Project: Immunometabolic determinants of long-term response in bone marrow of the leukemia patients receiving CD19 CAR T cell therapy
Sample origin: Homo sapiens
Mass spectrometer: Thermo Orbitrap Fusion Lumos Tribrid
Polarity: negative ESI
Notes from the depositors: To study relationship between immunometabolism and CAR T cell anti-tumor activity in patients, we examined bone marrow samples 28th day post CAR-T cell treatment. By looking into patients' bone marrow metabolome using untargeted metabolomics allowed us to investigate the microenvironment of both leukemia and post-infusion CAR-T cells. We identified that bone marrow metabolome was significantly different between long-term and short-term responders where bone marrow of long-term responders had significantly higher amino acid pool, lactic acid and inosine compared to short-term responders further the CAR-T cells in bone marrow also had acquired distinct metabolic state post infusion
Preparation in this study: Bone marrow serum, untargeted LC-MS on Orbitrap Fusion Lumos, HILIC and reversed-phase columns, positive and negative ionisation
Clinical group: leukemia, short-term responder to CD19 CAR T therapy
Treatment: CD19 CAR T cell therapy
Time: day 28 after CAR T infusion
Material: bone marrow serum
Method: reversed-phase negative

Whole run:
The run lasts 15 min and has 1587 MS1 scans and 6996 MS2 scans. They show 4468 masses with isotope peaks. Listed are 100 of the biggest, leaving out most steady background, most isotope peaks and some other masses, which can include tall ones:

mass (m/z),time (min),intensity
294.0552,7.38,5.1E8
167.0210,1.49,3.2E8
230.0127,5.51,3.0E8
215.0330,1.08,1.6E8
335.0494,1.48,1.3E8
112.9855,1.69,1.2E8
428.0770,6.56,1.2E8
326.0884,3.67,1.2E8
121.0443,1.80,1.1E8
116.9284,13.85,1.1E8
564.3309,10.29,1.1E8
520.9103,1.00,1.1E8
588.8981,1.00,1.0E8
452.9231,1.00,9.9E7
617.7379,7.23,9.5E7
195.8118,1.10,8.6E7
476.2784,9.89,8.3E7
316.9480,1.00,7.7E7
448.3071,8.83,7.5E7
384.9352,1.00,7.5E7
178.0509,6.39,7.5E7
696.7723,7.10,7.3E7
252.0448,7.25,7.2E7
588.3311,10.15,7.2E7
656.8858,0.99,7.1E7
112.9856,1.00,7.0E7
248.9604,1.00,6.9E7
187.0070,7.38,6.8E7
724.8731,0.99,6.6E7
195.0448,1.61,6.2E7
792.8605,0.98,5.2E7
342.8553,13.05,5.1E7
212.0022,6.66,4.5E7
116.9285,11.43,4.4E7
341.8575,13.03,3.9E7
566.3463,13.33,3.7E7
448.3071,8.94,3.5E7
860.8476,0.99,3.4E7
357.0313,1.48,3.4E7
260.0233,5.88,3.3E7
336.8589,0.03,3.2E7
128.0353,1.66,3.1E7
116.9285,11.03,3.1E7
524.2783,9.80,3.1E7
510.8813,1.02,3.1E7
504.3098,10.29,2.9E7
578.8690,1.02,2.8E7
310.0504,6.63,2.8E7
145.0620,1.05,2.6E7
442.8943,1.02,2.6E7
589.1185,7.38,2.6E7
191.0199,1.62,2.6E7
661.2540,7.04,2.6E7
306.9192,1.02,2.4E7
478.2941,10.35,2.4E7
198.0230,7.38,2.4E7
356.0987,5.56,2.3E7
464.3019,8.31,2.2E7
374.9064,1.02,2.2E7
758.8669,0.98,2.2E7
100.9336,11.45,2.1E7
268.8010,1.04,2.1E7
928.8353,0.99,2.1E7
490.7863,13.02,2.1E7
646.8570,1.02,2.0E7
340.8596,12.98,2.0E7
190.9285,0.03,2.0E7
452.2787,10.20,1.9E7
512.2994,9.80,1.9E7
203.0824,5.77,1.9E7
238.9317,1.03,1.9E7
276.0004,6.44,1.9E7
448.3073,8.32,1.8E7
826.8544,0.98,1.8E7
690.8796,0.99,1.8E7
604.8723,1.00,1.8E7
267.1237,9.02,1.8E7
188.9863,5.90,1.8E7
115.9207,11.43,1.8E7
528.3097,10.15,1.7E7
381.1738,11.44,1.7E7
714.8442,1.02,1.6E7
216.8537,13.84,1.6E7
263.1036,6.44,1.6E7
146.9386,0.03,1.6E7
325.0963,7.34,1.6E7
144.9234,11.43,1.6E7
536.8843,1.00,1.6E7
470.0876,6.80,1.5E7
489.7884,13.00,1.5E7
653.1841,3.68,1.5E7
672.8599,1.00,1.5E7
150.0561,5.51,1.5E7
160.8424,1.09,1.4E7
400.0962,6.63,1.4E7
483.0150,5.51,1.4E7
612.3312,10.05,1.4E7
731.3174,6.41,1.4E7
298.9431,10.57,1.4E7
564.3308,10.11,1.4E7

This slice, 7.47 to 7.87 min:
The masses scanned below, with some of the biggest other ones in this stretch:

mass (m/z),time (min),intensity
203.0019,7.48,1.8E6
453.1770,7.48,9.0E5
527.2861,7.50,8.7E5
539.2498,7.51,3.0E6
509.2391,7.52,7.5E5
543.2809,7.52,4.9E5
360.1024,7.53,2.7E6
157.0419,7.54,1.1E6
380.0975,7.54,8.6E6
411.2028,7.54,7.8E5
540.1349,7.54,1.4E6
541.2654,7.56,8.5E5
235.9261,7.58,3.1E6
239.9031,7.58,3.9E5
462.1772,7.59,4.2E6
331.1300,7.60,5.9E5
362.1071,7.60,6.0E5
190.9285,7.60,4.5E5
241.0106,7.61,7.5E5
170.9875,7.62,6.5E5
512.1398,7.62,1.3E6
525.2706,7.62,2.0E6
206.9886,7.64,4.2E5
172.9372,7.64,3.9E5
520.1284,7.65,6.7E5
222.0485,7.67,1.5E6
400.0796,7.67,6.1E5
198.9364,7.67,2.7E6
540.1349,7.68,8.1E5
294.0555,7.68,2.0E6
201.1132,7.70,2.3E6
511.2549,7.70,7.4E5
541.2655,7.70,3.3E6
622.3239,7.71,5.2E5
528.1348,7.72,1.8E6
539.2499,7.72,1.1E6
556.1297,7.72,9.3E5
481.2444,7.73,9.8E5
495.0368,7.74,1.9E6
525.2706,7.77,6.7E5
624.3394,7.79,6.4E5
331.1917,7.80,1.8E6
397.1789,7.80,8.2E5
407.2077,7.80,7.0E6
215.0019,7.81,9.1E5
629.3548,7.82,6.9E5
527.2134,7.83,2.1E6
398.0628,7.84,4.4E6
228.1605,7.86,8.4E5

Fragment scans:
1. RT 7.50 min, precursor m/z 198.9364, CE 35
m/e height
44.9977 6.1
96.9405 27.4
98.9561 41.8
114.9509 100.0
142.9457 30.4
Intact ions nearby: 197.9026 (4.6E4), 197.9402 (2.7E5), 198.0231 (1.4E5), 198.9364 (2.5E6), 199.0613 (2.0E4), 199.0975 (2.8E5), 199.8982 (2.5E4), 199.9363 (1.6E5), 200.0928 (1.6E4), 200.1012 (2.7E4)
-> Likely inorganic or metal-containing ion. Estimated probability 0.80.

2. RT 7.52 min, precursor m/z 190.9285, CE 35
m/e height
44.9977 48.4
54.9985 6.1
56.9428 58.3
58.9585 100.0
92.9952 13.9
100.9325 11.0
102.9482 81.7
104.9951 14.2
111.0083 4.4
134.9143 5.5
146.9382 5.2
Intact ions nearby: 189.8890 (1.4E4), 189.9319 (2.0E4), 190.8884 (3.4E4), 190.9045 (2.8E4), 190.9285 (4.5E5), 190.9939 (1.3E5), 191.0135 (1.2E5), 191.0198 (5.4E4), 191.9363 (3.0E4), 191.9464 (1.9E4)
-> Likely inorganic or metal-containing ion. Estimated probability 0.80.

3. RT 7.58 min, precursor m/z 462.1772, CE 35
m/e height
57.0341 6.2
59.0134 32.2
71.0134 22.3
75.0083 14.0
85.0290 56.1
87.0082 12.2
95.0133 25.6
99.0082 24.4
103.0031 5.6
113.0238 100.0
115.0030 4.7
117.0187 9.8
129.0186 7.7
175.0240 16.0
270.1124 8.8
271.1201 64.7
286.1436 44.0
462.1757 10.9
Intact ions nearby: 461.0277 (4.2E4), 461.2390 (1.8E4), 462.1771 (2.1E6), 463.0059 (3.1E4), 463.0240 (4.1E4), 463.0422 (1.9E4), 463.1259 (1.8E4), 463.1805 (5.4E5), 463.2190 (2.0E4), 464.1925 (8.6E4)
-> Likely formula C23H29NO9 ([M-H]-, ion C23H28NO9-). Estimated probability 0.94.
Peaks: 462.1757 = C23H28NO9- precursor; 286.1436 = C17H20NO3-; 271.1201 = C16H17NO3-•; 270.1124 = C16H16NO3-; 175.0240 = C6H7O6-; 129.0186 = C5H5O4-; 117.0187 = C4H5O4-; 115.0030 = C4H3O4-; 113.0238 = C5H5O3-; 103.0031 = C3H3O4-; 99.0082 = C4H3O3-; 95.0133 = C5H3O2-; 87.0082 = C3H3O3-; 85.0290 = C4H5O2-; 75.0083 = C2H3O3-; 71.0134 = C3H3O2-; 59.0134 = C2H3O2-; 57.0341 = C3H5O-

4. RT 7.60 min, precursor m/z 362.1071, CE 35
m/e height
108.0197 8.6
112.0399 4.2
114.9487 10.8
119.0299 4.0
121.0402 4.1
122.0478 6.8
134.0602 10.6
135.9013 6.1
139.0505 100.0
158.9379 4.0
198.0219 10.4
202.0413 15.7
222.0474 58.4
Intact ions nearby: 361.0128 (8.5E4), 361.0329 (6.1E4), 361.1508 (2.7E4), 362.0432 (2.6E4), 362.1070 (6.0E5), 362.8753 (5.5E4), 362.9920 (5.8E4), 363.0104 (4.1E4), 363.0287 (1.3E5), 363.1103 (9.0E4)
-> No annotation.

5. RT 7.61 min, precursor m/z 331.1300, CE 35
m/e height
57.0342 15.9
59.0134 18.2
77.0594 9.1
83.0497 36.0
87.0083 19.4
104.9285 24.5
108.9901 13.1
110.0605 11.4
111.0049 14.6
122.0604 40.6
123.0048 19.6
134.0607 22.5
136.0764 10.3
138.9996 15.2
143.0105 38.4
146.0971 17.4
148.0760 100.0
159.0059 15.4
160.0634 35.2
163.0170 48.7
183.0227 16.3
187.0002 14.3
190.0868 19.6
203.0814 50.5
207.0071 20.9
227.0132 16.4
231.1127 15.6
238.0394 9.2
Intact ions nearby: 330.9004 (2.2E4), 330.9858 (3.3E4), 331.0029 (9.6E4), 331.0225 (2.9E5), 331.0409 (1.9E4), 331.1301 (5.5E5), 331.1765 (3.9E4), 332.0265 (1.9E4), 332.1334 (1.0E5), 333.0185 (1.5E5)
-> Likely formula C17H20N2O5 ([M-H]-, ion C17H19N2O5-). Estimated probability 0.74.
Peaks: 231.1127 = C13H15N2O2-; 203.0814 = C11H11N2O2-; 190.0868 = C11H12NO2-; 160.0634 = C9H8N2O-•; 148.0760 = C9H10NO-; 146.0971 = C10H12N-; 136.0764 = C8H10NO-; 134.0607 = C8H8NO-; 122.0604 = C7H8NO-; 110.0605 = C6H8NO-; 87.0083 = C3H3O3-; 83.0497 = C5H7O-; 77.0594 = C3H9O2-; 59.0134 = C2H3O2-; 57.0342 = C3H5O-

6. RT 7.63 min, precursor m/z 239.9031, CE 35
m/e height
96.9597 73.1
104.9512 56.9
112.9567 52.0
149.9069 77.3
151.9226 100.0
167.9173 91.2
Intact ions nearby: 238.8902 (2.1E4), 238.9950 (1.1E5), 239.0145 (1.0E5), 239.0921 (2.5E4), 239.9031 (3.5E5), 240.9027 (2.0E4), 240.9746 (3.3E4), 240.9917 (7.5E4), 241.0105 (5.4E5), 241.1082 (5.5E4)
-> Likely inorganic or metal-containing ion. Estimated probability 0.80.

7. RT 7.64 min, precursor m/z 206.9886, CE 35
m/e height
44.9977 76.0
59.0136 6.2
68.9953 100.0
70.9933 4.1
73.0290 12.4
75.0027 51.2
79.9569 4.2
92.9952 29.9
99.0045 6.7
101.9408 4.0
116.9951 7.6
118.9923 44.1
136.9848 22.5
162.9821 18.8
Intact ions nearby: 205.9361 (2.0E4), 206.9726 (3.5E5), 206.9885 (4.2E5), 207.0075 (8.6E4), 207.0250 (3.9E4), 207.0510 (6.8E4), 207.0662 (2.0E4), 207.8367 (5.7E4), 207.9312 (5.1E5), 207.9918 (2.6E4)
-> [M-H]- of C5H2F6O2, probably Hexafluoroacetylacetone, O=C(CC(=O)C(F)(F)F)C(F)(F)F. Estimated probability 0.74. The spectrum may be mixed.
Peaks: 162.9821 = C3F5O2- (loss of C2HF); 136.9848 = C4F3O2- (piece *C(=O)CC(=O)C(F)(F)F); 118.9923 = C2F5- (loss of C3HFO2); 116.9951 = C5F3-; 99.0045 = C5HF2-; 92.9952 = C3F3-; 70.9933 = C3FO-; 68.9953 = CF3-; 44.9977 = CHO2-
Possible structures for C5H2F6O2 [M-H]- (probability): Hexafluoroacetylacetone, O=C(CC(=O)C(F)(F)F)C(F)(F)F (0.74); not listed (0.26)

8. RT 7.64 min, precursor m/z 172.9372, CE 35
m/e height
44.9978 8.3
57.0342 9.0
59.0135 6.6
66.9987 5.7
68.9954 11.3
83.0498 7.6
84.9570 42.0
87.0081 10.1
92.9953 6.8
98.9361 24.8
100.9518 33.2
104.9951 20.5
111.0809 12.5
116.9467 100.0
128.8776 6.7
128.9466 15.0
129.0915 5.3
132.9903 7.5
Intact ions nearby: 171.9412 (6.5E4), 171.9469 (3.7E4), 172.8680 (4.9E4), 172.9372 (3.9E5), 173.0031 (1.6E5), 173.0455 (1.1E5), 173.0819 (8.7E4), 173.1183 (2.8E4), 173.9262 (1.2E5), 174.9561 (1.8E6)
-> Likely inorganic or metal-containing ion. Estimated probability 0.80. The spectrum may be mixed.

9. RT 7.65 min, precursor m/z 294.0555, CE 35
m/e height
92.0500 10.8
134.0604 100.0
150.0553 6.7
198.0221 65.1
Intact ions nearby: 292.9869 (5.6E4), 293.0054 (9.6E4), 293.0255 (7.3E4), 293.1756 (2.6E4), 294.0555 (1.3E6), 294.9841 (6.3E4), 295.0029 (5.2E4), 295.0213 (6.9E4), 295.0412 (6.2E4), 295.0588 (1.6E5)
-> [M-H]- of C12H13N3O4S: Acetyl-sulfamethoxazole, CC(=O)Nc1ccc(S(=O)(=O)Nc2cc(C)on2)cc1, or an isomer much like it. Estimated probability 0.96.
Peaks: 198.0221 = C8H8NO3S- (loss of C4H4N2O); 150.0553 = C8H8NO2-; 134.0604 = C8H8NO-; 92.0500 = C6H6N-
Possible structures for C12H13N3O4S [M-H]- (probability): Acetyl-sulfamethoxazole, CC(=O)Nc1ccc(S(=O)(=O)Nc2cc(C)on2)cc1 (0.46); not listed (0.54)

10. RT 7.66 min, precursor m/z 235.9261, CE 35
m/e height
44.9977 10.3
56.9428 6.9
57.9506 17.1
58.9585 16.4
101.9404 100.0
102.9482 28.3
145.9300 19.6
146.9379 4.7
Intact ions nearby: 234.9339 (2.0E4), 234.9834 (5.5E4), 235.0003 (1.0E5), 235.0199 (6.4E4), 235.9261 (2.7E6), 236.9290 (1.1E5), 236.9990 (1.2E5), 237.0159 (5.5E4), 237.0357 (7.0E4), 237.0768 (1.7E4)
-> Likely inorganic or metal-containing ion. Estimated probability 0.80.

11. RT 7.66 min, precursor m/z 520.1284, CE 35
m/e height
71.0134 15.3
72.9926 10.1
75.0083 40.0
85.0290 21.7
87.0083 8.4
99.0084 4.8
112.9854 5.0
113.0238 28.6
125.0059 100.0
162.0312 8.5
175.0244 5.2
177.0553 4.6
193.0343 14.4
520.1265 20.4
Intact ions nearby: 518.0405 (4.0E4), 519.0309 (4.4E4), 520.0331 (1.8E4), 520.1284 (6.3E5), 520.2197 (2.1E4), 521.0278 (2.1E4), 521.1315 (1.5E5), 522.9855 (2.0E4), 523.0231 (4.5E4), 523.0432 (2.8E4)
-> Tentative formulas, best first: C24H26NO10S- 0.37.

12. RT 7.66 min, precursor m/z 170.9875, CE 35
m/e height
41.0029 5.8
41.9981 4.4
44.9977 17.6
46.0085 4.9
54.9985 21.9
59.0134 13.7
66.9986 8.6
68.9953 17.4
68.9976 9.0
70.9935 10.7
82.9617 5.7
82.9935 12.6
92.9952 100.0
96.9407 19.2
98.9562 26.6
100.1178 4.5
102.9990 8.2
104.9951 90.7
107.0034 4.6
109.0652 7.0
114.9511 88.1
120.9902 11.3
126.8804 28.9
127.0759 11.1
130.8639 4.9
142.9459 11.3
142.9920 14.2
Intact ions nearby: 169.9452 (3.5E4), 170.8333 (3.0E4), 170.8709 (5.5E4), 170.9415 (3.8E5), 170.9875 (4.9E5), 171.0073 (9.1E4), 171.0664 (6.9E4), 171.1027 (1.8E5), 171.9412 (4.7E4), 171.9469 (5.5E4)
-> Best ion formula, uncertain: C5F5O-. This spectrum alone may not be enough to confirm it. Estimated probability 0.68. The spectrum may be mixed.
Peaks: 142.9920 = C4F5- (loss of CO); 120.9902 = C4F3O- (loss of CF2); 104.9951 = C4F3- (loss of CF2O); 92.9952 = C3F3- (loss of C2F2O); 82.9935 = C4FO- (loss of CF4); 70.9935 = C3FO- (loss of C2F4); 68.9953 = CF3-; 66.9986 = C4F-; 54.9985 = C3F-

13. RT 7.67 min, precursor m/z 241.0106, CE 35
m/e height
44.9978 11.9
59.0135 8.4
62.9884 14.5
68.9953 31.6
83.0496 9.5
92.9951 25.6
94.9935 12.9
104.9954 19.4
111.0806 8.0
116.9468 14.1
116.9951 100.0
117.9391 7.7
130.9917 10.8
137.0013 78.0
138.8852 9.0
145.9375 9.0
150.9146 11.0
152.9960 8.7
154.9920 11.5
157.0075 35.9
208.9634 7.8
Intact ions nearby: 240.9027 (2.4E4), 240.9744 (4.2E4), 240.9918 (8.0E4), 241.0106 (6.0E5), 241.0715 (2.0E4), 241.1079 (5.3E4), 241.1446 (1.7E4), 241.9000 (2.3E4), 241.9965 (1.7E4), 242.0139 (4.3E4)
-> Ion formula C6H4F7O2-; adduct and structure open. Estimated probability 1.00.
Peaks: 157.0075 = C5H2F5- (loss of CH2F2O2); 152.9960 = C5HF4O-; 137.0013 = C5HF4-; 116.9951 = C5F3-; 104.9954 = C4F3-; 92.9951 = C3F3-; 68.9953 = CF3-; 62.9884 = CFO2-; 59.0135 = C2H3O2-; 44.9978 = CHO2-

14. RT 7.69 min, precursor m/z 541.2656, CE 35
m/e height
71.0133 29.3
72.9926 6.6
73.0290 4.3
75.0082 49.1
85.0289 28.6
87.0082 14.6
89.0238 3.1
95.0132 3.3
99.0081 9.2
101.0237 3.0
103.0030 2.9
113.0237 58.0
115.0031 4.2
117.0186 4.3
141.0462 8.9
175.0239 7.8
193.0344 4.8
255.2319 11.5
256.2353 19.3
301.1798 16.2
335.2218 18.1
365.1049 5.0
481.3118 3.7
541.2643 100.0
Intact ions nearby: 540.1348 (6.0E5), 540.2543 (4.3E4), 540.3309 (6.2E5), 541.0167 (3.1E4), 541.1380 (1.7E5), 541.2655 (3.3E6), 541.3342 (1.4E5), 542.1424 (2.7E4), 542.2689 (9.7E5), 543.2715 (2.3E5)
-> Best ion formula, uncertain: C27H41O11-. Estimated probability 0.69.
Peaks: 541.2643 = C27H41O11- precursor; 335.2218 = C20H31O4-; 301.1798 = C19H25O3-; 255.2319 = C16H31O2-; 193.0344 = C6H9O7-; 175.0239 = C6H7O6-; 117.0186 = C4H5O4-; 115.0031 = C4H3O4-; 113.0237 = C5H5O3-; 103.0030 = C3H3O4-; 101.0237 = C4H5O3-; 99.0081 = C4H3O3-; 95.0132 = C5H3O2-; 89.0238 = C3H5O3-; 87.0082 = C3H3O3-; 85.0289 = C4H5O2-; 75.0082 = C2H3O3-; 73.0290 = C3H5O2-; 72.9926 = C2HO3-; 71.0133 = C3H3O2-

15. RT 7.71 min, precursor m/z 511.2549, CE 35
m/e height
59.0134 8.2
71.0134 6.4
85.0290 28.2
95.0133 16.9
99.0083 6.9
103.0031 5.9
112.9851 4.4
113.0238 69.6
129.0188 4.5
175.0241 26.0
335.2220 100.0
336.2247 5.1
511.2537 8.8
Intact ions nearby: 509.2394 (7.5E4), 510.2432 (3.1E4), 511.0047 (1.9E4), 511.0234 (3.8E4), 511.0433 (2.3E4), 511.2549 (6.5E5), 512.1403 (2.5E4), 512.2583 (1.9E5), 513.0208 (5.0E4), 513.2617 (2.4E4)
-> Ion formula C26H39O10-; adduct and structure open. Estimated probability 0.98.
Peaks: 511.2537 = C26H39O10- precursor; 175.0241 = C6H7O6-; 129.0188 = C5H5O4-; 113.0238 = C5H5O3-; 103.0031 = C3H3O4-; 99.0083 = C4H3O3-; 95.0133 = C5H3O2-; 85.0290 = C4H5O2-; 71.0134 = C3H3O2-; 59.0134 = C2H3O2-

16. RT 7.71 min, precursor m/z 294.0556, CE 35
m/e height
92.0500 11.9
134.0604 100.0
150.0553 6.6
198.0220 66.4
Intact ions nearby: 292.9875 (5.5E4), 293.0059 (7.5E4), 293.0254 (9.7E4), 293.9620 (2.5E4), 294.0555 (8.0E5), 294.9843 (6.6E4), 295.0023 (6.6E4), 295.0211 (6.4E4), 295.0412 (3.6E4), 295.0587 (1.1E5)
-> [M-H]- of C12H13N3O4S: Acetyl-sulfamethoxazole, CC(=O)Nc1ccc(S(=O)(=O)Nc2cc(C)on2)cc1, or an isomer much like it. Estimated probability 0.96.
Peaks: 198.0220 = C8H8NO3S- (loss of C4H4N2O); 150.0553 = C8H8NO2-; 134.0604 = C8H8NO-; 92.0500 = C6H6N-
Possible structures for C12H13N3O4S [M-H]- (probability): Acetyl-sulfamethoxazole, CC(=O)Nc1ccc(S(=O)(=O)Nc2cc(C)on2)cc1 (0.46); not listed (0.54)

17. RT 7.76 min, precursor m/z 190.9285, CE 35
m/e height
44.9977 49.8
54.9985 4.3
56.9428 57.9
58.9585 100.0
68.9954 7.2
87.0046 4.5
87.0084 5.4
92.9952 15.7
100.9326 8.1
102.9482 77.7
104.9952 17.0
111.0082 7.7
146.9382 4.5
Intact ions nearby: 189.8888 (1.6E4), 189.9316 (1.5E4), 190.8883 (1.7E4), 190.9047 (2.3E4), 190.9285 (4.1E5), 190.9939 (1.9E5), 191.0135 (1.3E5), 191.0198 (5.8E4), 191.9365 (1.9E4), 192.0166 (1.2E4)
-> Likely inorganic or metal-containing ion. Estimated probability 0.80. The spectrum may be mixed.

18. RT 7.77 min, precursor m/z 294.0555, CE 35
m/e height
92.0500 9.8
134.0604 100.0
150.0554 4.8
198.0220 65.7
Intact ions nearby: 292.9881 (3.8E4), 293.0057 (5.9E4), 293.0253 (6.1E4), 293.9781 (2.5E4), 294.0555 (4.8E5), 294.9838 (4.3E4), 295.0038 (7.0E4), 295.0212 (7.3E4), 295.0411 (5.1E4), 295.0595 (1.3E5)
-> [M-H]- of C12H13N3O4S: Acetyl-sulfamethoxazole, CC(=O)Nc1ccc(S(=O)(=O)Nc2cc(C)on2)cc1, or an isomer much like it. Estimated probability 0.96.
Peaks: 198.0220 = C8H8NO3S- (loss of C4H4N2O); 150.0554 = C8H8NO2-; 134.0604 = C8H8NO-; 92.0500 = C6H6N-
Possible structures for C12H13N3O4S [M-H]- (probability): Acetyl-sulfamethoxazole, CC(=O)Nc1ccc(S(=O)(=O)Nc2cc(C)on2)cc1 (0.46); not listed (0.54)

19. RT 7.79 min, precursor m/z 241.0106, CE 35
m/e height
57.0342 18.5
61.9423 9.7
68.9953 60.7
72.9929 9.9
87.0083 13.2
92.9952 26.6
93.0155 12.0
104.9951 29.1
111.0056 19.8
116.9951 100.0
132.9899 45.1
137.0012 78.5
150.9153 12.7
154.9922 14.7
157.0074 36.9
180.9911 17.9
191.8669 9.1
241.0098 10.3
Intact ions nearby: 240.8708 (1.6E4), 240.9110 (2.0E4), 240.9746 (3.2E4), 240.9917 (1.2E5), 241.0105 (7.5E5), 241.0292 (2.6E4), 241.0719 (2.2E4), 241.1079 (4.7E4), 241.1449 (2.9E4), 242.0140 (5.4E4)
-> Ion formula C6H4F7O2-; adduct and structure open. Estimated probability 1.00.
Peaks: 241.0098 = C6H4F7O2- precursor; 157.0074 = C5H2F5- (loss of CH2F2O2); 137.0012 = C5HF4-; 116.9951 = C5F3-; 111.0056 = C3H2F3O-; 104.9951 = C4F3-; 93.0155 = C3H3F2O-; 92.9952 = C3F3-; 68.9953 = CF3-

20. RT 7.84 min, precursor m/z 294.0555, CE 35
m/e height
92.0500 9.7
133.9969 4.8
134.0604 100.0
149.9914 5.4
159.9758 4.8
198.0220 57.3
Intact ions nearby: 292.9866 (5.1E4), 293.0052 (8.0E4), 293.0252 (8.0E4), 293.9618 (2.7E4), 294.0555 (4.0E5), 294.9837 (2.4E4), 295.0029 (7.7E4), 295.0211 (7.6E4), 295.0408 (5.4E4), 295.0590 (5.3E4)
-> [M-H]- of C12H13N3O4S: Acetyl-sulfamethoxazole, CC(=O)Nc1ccc(S(=O)(=O)Nc2cc(C)on2)cc1, or an isomer much like it. Estimated probability 0.94.
Peaks: 198.0220 = C8H8NO3S- (loss of C4H4N2O); 134.0604 = C8H8NO-; 92.0500 = C6H6N-
Possible structures for C12H13N3O4S [M-H]- (probability): Acetyl-sulfamethoxazole, CC(=O)Nc1ccc(S(=O)(=O)Nc2cc(C)on2)cc1 (0.45); not listed (0.55)

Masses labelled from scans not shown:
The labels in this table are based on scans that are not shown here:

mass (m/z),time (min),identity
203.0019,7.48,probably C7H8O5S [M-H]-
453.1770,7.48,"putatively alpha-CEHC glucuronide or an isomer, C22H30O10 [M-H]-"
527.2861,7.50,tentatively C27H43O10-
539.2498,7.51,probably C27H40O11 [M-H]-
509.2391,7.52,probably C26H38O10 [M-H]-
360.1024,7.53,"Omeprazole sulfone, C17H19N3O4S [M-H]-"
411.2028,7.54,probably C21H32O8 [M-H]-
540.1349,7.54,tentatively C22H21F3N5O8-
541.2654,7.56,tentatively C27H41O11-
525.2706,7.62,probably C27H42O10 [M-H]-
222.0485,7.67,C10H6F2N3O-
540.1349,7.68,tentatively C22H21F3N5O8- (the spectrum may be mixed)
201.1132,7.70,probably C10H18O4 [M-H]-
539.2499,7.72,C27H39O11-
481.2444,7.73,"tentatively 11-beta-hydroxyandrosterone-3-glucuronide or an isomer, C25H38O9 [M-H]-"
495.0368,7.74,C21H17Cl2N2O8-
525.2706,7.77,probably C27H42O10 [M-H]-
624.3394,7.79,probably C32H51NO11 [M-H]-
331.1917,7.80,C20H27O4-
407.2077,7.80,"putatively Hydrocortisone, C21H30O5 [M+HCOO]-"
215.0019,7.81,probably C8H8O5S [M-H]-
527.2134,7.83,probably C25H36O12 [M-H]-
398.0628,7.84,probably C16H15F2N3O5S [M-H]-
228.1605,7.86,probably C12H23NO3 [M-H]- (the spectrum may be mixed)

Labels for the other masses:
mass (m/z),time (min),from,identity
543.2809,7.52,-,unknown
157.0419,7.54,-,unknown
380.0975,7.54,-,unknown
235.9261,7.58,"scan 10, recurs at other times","probably an inorganic or metal-containing ion (perhaps background, or a peak's tail)"
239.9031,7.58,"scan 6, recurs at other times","probably an inorganic or metal-containing ion (perhaps background, or a peak's tail)"
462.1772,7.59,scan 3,probably C23H29NO9 [M-H]-
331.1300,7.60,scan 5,probably C17H20N2O5 [M-H]-
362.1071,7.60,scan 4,unknown
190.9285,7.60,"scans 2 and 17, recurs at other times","probably an inorganic or metal-containing ion (perhaps background, or a peak's tail)"
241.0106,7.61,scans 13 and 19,C6H4F7O2-
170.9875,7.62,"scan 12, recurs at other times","tentatively C5F5O- (the spectrum may be mixed) (perhaps background, or a peak's tail)"
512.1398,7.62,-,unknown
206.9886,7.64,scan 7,"likely Hexafluoroacetylacetone, C5H2F6O2 [M-H]- (the spectrum may be mixed)"
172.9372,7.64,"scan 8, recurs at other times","probably an inorganic or metal-containing ion (perhaps background, or a peak's tail)"
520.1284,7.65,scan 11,unknown
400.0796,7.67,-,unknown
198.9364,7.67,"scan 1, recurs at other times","probably an inorganic or metal-containing ion (perhaps background, or a peak's tail)"
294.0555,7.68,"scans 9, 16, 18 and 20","Acetyl-sulfamethoxazole or an isomer, C12H13N3O4S [M-H]-"
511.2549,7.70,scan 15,C26H39O10-
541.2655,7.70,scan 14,tentatively C27H41O11-
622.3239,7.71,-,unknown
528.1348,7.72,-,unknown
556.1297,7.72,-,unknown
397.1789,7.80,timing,probably [M+Cl]- of the molecule that gives 407.2077 (putatively Hydrocortisone)
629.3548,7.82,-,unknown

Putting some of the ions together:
- At 7.80 min, 2 masses probably come from one molecule, putatively Hydrocortisone (C21H30O5): 407.2077 [M+HCOO]- and 397.1789 [M+Cl]-.